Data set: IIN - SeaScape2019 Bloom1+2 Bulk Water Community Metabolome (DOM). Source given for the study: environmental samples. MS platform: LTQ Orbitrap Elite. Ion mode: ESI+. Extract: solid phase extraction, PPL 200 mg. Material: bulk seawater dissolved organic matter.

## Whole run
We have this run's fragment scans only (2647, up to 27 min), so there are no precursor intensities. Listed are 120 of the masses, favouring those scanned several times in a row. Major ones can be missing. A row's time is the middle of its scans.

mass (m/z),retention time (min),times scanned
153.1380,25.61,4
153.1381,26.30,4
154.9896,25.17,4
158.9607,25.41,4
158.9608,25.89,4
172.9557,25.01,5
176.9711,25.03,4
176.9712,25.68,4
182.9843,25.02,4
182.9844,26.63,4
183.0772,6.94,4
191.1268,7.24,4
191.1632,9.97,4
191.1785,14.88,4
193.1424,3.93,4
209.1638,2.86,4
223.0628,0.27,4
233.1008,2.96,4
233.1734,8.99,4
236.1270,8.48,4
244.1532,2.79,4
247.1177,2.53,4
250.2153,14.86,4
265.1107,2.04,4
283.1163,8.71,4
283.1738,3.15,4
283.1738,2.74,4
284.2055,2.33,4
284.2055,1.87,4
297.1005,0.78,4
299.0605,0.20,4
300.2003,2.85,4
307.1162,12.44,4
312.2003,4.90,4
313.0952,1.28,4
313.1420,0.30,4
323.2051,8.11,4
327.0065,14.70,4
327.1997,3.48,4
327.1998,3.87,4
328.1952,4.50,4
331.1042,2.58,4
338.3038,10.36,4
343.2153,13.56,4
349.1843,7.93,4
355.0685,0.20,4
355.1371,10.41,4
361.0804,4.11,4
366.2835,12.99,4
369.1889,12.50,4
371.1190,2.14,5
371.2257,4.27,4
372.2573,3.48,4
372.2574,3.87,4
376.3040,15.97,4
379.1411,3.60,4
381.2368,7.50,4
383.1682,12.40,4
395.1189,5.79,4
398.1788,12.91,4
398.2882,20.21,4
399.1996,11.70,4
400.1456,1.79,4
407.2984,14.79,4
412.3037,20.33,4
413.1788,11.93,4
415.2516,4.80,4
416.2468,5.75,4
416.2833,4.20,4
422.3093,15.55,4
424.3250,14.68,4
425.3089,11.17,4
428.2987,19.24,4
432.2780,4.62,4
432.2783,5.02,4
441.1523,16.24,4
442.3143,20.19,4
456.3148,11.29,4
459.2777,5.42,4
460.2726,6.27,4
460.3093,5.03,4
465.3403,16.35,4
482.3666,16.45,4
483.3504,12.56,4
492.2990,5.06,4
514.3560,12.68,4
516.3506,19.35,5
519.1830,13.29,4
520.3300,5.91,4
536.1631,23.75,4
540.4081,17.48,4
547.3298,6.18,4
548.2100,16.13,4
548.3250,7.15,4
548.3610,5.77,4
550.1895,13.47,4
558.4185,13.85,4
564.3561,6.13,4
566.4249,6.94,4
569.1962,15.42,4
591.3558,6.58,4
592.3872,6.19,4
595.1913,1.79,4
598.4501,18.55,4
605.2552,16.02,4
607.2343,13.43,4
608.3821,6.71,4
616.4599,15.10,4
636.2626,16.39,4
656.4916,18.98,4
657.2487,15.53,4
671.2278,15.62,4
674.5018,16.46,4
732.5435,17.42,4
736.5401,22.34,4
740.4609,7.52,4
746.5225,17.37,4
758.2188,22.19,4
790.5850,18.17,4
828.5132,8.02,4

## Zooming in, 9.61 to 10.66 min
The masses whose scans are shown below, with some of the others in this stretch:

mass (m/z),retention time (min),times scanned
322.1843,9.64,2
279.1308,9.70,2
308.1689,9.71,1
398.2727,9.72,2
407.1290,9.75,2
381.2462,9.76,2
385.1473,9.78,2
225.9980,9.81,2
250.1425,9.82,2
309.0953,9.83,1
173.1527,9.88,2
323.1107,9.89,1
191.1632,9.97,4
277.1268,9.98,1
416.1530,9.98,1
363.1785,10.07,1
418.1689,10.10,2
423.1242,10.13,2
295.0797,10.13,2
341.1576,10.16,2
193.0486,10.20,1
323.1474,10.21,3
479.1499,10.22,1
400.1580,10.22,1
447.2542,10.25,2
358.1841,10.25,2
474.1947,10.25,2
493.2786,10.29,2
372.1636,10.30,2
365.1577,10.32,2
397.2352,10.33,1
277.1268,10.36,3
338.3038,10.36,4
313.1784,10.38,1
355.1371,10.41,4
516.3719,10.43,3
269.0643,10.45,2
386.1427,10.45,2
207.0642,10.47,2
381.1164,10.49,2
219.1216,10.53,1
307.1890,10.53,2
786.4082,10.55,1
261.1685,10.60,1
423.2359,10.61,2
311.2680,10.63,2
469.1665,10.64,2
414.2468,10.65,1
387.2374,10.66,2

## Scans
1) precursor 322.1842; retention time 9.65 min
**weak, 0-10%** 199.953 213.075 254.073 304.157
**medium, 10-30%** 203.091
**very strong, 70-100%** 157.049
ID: Ion C14H28NO7+, likely [M+NH4]+ of C14H24O7; structure open. This scan alone may not settle the call. (p = 0.89).
Assigned peaks:
m/z 157.049 C7H9O4+
m/z 203.091 C9H15O5+

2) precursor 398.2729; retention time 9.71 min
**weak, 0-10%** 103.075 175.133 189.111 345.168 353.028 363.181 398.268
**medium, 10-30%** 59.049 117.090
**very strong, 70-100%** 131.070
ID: Ion C18H40NO8+, likely [M+NH4]+ of C18H36O8; structure open. (p = 0.95).
Assigned peaks:
m/z 59.049 C3H7O+
m/z 103.075 C5H11O2+
m/z 117.090 C6H13O2+
m/z 131.070 C6H11O3+
m/z 175.133 C9H19O3+

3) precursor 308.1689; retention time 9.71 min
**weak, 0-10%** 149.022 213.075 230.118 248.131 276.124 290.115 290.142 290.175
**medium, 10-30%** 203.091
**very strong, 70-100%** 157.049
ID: Tentative composition C13H26NO7+. (p = 0.80).
Assigned peaks:
m/z 157.049 C7H9O4+
m/z 203.091 C9H15O5+

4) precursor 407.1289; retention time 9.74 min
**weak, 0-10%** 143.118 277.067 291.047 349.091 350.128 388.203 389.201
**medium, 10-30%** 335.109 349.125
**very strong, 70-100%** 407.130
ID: Ion C18H24NaO9+, likely [M+Na]+ of C18H24O9; structure open. (p = 0.76).
Assigned peaks:
m/z 291.047 C12H12NaO7+
m/z 335.109 C15H20NaO7+
m/z 349.125 C16H22NaO7+
m/z 407.130 C18H24NaO9+ (precursor)

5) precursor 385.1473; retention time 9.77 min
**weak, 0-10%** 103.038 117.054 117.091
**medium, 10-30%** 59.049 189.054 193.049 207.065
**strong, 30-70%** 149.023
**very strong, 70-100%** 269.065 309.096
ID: Comes out with scan 4, and together they fit one molecule, C18H24O9, as [M+Na]+ there and [M+H]+ here. So this ion is probably C18H25O9+.
Assigned peaks:
m/z 59.049 C3H7O+
m/z 103.038 C4H7O3+
m/z 149.023 C8H5O3+
m/z 189.054 C11H9O3+
m/z 193.049 C10H9O4+
m/z 207.065 C11H11O4+
m/z 269.065 C12H13O7+
m/z 309.096 C15H17O7+

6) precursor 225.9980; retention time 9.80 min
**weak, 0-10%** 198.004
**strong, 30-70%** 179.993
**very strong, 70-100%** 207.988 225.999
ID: [M+H]+ of C9H7NO2S2, probably 2-(1,3-benzothiazol-2-ylsulfanyl)acetic acid, O=C(O)CSc1nc2ccccc2s1. (p = 0.79). Likely class: Benzothiazoles.
Ranked candidates for C9H7NO2S2 [M+H]+:
2-(1,3-benzothiazol-2-ylsulfanyl)acetic acid, O=C(O)CSc1nc2ccccc2s1, p=79%
other, p=21%
Assigned peaks:
m/z 179.993 C8H6NS2+
m/z 198.004 C8H8NOS2+
m/z 207.988 C9H6NOS2+
m/z 225.999 C9H8NO2S2+ (precursor)

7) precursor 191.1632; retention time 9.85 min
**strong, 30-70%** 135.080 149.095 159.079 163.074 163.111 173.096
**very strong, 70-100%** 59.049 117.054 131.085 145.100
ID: Ion formula C10H23O3+; adduct and structure open. This ion alone may not settle the call.

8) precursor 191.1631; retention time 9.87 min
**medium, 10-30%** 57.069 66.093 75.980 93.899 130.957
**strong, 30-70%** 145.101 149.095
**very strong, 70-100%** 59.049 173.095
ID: Ion C10H23O3+, likely [M+H]+ of C10H22O3; structure open.

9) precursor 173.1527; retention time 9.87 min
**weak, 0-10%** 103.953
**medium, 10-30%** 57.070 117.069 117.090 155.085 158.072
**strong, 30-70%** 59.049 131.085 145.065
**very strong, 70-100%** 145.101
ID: Ion formula C10H21O2+; adduct and structure open.

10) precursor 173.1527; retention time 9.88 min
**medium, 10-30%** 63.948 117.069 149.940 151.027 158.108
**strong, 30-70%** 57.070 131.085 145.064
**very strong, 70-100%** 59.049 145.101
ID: Ion formula C10H21O2+; adduct and structure open.

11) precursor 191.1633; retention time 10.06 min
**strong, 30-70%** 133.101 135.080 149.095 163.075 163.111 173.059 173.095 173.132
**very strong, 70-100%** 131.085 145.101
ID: Tentative composition C10H23O3+. This scan alone may not settle the call.

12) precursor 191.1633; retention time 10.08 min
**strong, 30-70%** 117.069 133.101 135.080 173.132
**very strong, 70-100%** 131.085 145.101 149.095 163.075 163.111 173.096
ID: Ion formula C10H23O3+; adduct and structure open. This ion alone may not settle the call.

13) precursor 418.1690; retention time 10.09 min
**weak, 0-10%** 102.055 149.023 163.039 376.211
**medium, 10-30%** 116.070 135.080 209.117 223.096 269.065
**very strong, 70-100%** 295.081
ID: Small ions: 135.080 C9H11O+, 116.070 C5H10NO2+, 102.055 C4H8NO2+. No confident formula. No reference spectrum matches.

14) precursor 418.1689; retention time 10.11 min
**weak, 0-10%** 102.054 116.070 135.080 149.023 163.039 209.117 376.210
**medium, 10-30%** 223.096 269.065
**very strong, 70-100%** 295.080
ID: Ion formula C18H28NO10+; adduct and structure open. This ion alone may not settle the call. Some main peaks are unassigned, so the spectrum may be mixed.

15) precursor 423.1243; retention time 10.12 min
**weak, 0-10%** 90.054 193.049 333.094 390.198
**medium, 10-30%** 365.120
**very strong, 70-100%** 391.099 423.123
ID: Ion C18H24NaO10+, likely [M+Na]+ of C18H24O10; structure open. (p = 0.84). Likely class: Benzene and substituted derivatives.
Ranked candidates for C18H24O10 [M+Na]+:
COC(=O)C1=C(O)C(C(=O)OC)C2(O)C(C(=O)OC)C(C)CC1C2C(=O)OC, p=25%
other, p=75%
Assigned peaks:
m/z 333.094 C15H18NaO7+
m/z 365.120 C16H22NaO8+
m/z 391.099 C17H20NaO9+
m/z 423.123 C18H24NaO10+ (precursor)

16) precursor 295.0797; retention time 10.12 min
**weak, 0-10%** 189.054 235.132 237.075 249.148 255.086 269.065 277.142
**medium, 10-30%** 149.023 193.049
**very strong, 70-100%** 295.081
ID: Mass differences fit C6H10O4 to 149.023. Ranked ion formulas (unconfirmed): C14H15O7+ 0.84. If right, neutral C14H14O7, [M+H]+. Under C14H15O7+: fragment formulas: 269.065 C12H13O7+, 237.075 C12H13O5+, 193.049 C10H9O4+, 189.054 C11H9O3+, 149.023 C8H5O3+. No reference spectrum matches.

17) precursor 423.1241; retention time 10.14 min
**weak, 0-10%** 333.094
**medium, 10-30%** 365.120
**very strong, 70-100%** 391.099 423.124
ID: Ion C18H24NaO10+, likely [M+Na]+ of C18H24O10; structure open. (p = 0.84). Likely class: Benzene and substituted derivatives.
Ranked candidates for C18H24O10 [M+Na]+:
COC(=O)C1=C(O)C(C(=O)OC)C2(O)C(C(=O)OC)C(C)CC1C2C(=O)OC, p=25%
other, p=75%
Assigned peaks:
m/z 333.094 C15H18NaO7+
m/z 365.120 C16H22NaO8+
m/z 391.099 C17H20NaO9+
m/z 423.124 C18H24NaO10+ (precursor)

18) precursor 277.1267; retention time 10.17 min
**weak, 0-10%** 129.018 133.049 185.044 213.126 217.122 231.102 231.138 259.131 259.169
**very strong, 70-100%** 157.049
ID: [M+H]+ of C12H20O7; probably Triethyl citrate, CCOC(=O)CC(O)(CC(=O)OCC)C(=O)OCC or a near isomer. (p = 0.78).
Ranked candidates for C12H20O7 [M+H]+:
Triethyl citrate, CCOC(=O)CC(O)(CC(=O)OCC)C(=O)OCC, p=45%
diethyl 3-hydroxy-3-(2-methoxyacetyl)pentanedioate, CCOC(=O)CC(O)(CC(=O)OCC)C(=O)COC, p=3%
other, p=52%
Assigned peaks:
m/z 133.049 C5H9O4+
m/z 157.049 C7H9O4+

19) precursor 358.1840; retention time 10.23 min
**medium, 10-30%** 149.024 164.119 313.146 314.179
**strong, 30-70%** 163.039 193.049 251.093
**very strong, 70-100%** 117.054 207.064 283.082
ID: Ion C17H28NO7+, likely [M+NH4]+ of C17H24O7; structure open.

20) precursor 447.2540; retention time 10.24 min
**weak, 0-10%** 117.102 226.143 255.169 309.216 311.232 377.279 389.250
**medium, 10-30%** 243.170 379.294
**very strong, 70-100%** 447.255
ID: Small ions: 117.102 C5H13N2O+. No confident formula. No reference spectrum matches.

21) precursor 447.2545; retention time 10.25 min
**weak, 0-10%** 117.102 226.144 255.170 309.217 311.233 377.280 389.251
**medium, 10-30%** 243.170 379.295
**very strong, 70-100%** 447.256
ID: Small ions: 117.102 C5H13N2O+. No confident formula. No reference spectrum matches.

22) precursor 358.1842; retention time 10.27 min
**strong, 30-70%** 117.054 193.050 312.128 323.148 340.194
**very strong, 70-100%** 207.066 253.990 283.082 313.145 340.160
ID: Tentative composition C17H28NO7+. This scan alone may not settle the call.

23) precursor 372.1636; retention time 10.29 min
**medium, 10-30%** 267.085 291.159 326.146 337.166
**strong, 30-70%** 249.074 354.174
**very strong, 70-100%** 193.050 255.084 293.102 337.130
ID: Tentative composition C17H26NO8+. This scan alone may not settle the call.

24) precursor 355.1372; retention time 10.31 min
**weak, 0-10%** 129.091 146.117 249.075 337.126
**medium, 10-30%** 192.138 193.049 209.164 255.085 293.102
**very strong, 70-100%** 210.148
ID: Ion formula C17H23O8+; adduct and structure open. This ion alone may not settle the call.

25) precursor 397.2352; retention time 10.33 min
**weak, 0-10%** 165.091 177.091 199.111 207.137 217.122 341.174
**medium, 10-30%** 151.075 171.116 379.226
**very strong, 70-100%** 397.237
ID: Ion formula C25H33O4+; adduct and structure open. (p = 1.00).
Assigned peaks:
m/z 151.075 C9H11O2+
m/z 165.091 C10H13O2+
m/z 171.116 C13H15+
m/z 177.091 C11H13O2+
m/z 199.111 C14H15O+
m/z 207.137 C13H19O2+
m/z 217.122 C14H17O2+
m/z 341.174 C21H25O4+
m/z 379.226 C25H31O3+
m/z 397.237 C25H33O4+ (precursor)

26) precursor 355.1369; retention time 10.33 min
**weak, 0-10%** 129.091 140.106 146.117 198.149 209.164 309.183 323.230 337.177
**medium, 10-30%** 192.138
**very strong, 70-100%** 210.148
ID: Ion formula C17H23O8+; adduct and structure open. This scan alone may not settle the call. Some main peaks are unassigned, so the spectrum may be mixed.

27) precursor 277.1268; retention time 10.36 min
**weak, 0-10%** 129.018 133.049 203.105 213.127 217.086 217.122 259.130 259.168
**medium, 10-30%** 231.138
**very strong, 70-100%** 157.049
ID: [M+H]+ of C12H20O7; probably Triethyl citrate, CCOC(=O)CC(O)(CC(=O)OCC)C(=O)OCC or a near isomer. (p = 0.78).
Ranked candidates for C12H20O7 [M+H]+:
Triethyl citrate, CCOC(=O)CC(O)(CC(=O)OCC)C(=O)OCC, p=44%
diethyl 3-hydroxy-3-(2-methoxyacetyl)pentanedioate, CCOC(=O)CC(O)(CC(=O)OCC)C(=O)COC, p=3%
other, p=53%
Assigned peaks:
m/z 133.049 C5H9O4+
m/z 157.049 C7H9O4+

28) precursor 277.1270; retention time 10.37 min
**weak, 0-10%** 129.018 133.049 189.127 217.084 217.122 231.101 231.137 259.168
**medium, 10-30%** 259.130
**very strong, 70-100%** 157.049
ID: [M+H]+ of C12H20O7; probably Triethyl citrate, CCOC(=O)CC(O)(CC(=O)OCC)C(=O)OCC or a near isomer. (p = 0.78).
Ranked candidates for C12H20O7 [M+H]+:
Triethyl citrate, CCOC(=O)CC(O)(CC(=O)OCC)C(=O)OCC, p=45%
diethyl 3-hydroxy-3-(2-methoxyacetyl)pentanedioate, CCOC(=O)CC(O)(CC(=O)OCC)C(=O)COC, p=3%
other, p=52%
Assigned peaks:
m/z 129.018 C5H5O4+
m/z 133.049 C5H9O4+
m/z 157.049 C7H9O4+

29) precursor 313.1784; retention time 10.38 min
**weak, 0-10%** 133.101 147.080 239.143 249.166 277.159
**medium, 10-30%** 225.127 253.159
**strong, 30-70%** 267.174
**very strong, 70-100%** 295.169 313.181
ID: Ion formula C20H25O3+; adduct and structure open. (p = 1.00).
Assigned peaks:
m/z 133.101 C10H13+
m/z 147.080 C10H11O+
m/z 225.127 C16H17O+
m/z 239.143 C17H19O+
m/z 253.159 C18H21O+
m/z 267.174 C19H23O+
m/z 277.159 C20H21O+
m/z 295.169 C20H23O2+
m/z 313.181 C20H25O3+ (precursor)

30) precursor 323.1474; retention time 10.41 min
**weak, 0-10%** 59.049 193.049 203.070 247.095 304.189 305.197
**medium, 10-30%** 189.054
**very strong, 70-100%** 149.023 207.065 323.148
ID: Ion formula C17H23O6+; adduct and structure open. (p = 0.92). Likely class: Benzene and substituted derivatives.
Assigned peaks:
m/z 149.023 C8H5O3+
m/z 189.054 C11H9O3+
m/z 203.070 C12H11O3+
m/z 207.065 C11H11O4+
m/z 247.095 C14H15O4+
m/z 323.148 C17H23O6+ (precursor)

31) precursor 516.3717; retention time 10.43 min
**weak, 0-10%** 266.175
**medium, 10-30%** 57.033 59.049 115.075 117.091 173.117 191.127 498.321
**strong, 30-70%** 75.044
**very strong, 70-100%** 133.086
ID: Ion C24H54NO10+, likely [M+NH4]+ of C24H50O10; structure open. (p = 0.95).
Assigned peaks:
m/z 57.033 C3H5O+
m/z 59.049 C3H7O+
m/z 75.044 C3H7O2+
m/z 115.075 C6H11O2+
m/z 117.091 C6H13O2+
m/z 133.086 C6H13O3+
m/z 173.117 C9H17O3+
m/z 191.127 C9H19O4+
m/z 266.175 C15H24NO3+

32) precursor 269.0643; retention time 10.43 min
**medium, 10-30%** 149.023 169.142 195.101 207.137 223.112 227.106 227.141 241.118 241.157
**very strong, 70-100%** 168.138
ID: Ion formula C12H13O7+; adduct and structure open. This scan alone may not settle the call.

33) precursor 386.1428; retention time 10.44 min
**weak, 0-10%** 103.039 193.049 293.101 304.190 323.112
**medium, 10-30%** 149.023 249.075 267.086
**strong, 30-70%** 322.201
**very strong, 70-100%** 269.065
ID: Ion C17H24NO9+, likely [M+NH4]+ of C17H20O9; structure open. (p = 0.77). Likely class: Benzene and substituted derivatives.
Assigned peaks:
m/z 103.039 C4H7O3+
m/z 149.023 C8H5O3+
m/z 193.049 C10H9O4+
m/z 249.075 C13H13O5+
m/z 267.086 C13H15O6+
m/z 269.065 C12H13O7+
m/z 293.101 C15H17O6+
m/z 323.112 C16H19O7+

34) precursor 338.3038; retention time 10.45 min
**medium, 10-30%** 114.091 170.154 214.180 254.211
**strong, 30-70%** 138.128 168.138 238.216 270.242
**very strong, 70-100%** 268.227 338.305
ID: Ion formula C21H40NO2+; adduct and structure open. (p = 0.92).
Assigned peaks:
m/z 114.091 C6H12NO+
m/z 138.128 C9H16N+
m/z 168.138 C10H18NO+
m/z 170.154 C10H20NO+
m/z 214.180 C12H24NO2+
m/z 238.216 C15H28NO+
m/z 254.211 C15H28NO2+
m/z 268.227 C16H30NO2+
m/z 270.242 C16H32NO2+
m/z 338.305 C21H40NO2+ (precursor)

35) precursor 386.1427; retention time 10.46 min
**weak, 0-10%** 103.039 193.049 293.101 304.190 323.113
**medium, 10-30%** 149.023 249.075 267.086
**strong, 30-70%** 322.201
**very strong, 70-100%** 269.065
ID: Ion C17H24NO9+, likely [M+NH4]+ of C17H20O9; structure open. (p = 0.77). Likely class: Benzene and substituted derivatives.
Assigned peaks:
m/z 149.023 C8H5O3+
m/z 193.049 C10H9O4+
m/z 249.075 C13H13O5+
m/z 267.086 C13H15O6+
m/z 269.065 C12H13O7+
m/z 323.113 C16H19O7+

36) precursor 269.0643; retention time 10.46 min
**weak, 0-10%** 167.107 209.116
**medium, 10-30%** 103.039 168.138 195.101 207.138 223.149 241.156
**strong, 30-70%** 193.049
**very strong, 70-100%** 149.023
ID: Ion C12H13O7+, likely [M+H]+ of C12H12O7; structure open. (p = 0.92).
Assigned peaks:
m/z 103.039 C4H7O3+
m/z 149.023 C8H5O3+
m/z 193.049 C10H9O4+

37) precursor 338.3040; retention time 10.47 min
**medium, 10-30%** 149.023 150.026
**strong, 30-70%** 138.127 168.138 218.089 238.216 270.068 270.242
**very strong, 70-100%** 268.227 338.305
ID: Ion C21H40NO2+, likely [M+H]+ of C21H39NO2; structure open. (p = 0.74).
Assigned peaks:
m/z 138.127 C9H16N+
m/z 168.138 C10H18NO+
m/z 238.216 C15H28NO+
m/z 268.227 C16H30NO2+
m/z 270.242 C16H32NO2+
m/z 338.305 C21H40NO2+ (precursor)

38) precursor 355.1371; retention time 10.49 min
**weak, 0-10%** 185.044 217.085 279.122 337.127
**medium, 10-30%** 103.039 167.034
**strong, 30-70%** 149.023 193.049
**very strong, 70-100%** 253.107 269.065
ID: Ion C17H23O8+, likely [M+H]+ of C17H22O8; structure open. (p = 0.89). Likely class: Benzene and substituted derivatives.
Assigned peaks:
m/z 103.039 C4H7O3+
m/z 149.023 C8H5O3+
m/z 167.034 C8H7O4+
m/z 193.049 C10H9O4+
m/z 253.107 C13H17O5+
m/z 269.065 C12H13O7+
m/z 279.122 C15H19O5+
m/z 337.127 C17H21O7+

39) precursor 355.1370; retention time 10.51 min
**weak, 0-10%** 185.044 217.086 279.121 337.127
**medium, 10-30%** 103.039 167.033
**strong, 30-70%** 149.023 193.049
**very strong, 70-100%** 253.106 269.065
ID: Ion C17H23O8+, likely [M+H]+ of C17H22O8; structure open. (p = 0.89). Likely class: Benzene and substituted derivatives.
Assigned peaks:
m/z 103.039 C4H7O3+
m/z 149.023 C8H5O3+
m/z 167.033 C8H7O4+
m/z 193.049 C10H9O4+
m/z 217.086 C13H13O3+
m/z 253.106 C13H17O5+
m/z 269.065 C12H13O7+
m/z 279.121 C15H19O5+
m/z 337.127 C17H21O7+

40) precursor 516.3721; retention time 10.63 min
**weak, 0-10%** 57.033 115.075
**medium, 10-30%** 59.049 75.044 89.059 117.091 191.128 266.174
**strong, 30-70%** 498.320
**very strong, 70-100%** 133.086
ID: Ion formula C24H54NO10+; adduct and structure open. (p = 0.95).
Assigned peaks:
m/z 57.033 C3H5O+
m/z 59.049 C3H7O+
m/z 75.044 C3H7O2+
m/z 89.059 C4H9O2+
m/z 115.075 C6H11O2+
m/z 117.091 C6H13O2+
m/z 133.086 C6H13O3+
m/z 191.128 C9H19O4+
m/z 266.174 C15H24NO3+

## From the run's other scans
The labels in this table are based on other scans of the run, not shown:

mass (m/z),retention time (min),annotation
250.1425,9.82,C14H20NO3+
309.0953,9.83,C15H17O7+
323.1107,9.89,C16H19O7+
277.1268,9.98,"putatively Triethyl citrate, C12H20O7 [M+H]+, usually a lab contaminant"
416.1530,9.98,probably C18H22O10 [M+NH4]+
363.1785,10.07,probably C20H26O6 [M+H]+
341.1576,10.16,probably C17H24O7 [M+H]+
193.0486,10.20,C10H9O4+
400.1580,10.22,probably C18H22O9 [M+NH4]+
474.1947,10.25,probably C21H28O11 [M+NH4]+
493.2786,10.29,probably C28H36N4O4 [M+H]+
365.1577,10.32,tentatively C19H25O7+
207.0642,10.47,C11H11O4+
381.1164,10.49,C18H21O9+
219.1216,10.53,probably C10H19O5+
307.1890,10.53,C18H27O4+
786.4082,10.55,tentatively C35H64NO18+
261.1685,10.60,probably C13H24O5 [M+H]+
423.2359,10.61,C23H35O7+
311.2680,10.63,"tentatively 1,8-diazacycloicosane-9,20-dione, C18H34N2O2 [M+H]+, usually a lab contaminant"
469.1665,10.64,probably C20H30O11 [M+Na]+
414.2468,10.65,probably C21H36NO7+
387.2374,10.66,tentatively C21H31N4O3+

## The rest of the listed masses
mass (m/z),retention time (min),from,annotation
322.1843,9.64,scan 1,probably C14H24O7 [M+NH4]+
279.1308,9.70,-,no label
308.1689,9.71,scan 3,tentatively C13H26NO7+
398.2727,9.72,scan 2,probably C18H36O8 [M+NH4]+
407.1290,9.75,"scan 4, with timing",probably [M+Na]+ of the molecule that gives 385.1473 (C18H24O9)
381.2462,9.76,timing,probably [M+H]+ of the molecule that gives 398.2727 (C18H36O8)
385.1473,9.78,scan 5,probably C18H24O9 [M+H]+
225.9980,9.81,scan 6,"likely 2-(1,3-benzothiazol-2-ylsulfanyl)acetic acid, C9H7NO2S2 [M+H]+, usually a lab contaminant"
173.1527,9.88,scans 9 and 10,probably C10H21O2+
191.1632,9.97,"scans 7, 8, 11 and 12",probably C10H22O3 [M+H]+
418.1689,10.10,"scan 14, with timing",probably [M+NH4]+ of the molecule that gives 423.1242 (C18H24O10)
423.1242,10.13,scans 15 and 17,probably C18H24O10 [M+Na]+
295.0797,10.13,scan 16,no label
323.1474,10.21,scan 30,C17H23O6+
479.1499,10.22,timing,probably [M+Na]+ of the molecule that gives 474.1947 (C21H28O11)
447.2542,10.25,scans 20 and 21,no label
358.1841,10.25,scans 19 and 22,probably C17H24O7 [M+NH4]+
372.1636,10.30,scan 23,tentatively C17H26NO8+
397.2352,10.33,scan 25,C25H33O4+
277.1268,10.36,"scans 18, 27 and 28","likely Triethyl citrate or an isomer, C12H20O7 [M+H]+, usually a lab contaminant"
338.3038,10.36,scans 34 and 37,probably C21H39NO2 [M+H]+
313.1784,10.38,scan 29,C20H25O3+
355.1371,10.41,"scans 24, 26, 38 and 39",probably C17H22O8 [M+H]+
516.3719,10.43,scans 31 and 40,probably C24H50O10 [M+NH4]+
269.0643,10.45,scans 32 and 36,probably C12H12O7 [M+H]+
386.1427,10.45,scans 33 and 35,probably C17H20O9 [M+NH4]+

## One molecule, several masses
- At 9.72 min, 2 masses probably come from one molecule, C18H36O8: 398.2727 [M+NH4]+ and 381.2462 [M+H]+.
- At 9.78 min, 2 masses probably come from one molecule, C18H24O9: 385.1473 [M+H]+ and 407.1290 [M+Na]+.
- At 10.13 min, 2 masses probably come from one molecule, C18H24O10: 423.1242 [M+Na]+ and 418.1689 [M+NH4]+.
- At 10.25 min, 2 masses probably come from one molecule, C21H28O11: 474.1947 [M+NH4]+ and 479.1499 [M+Na]+.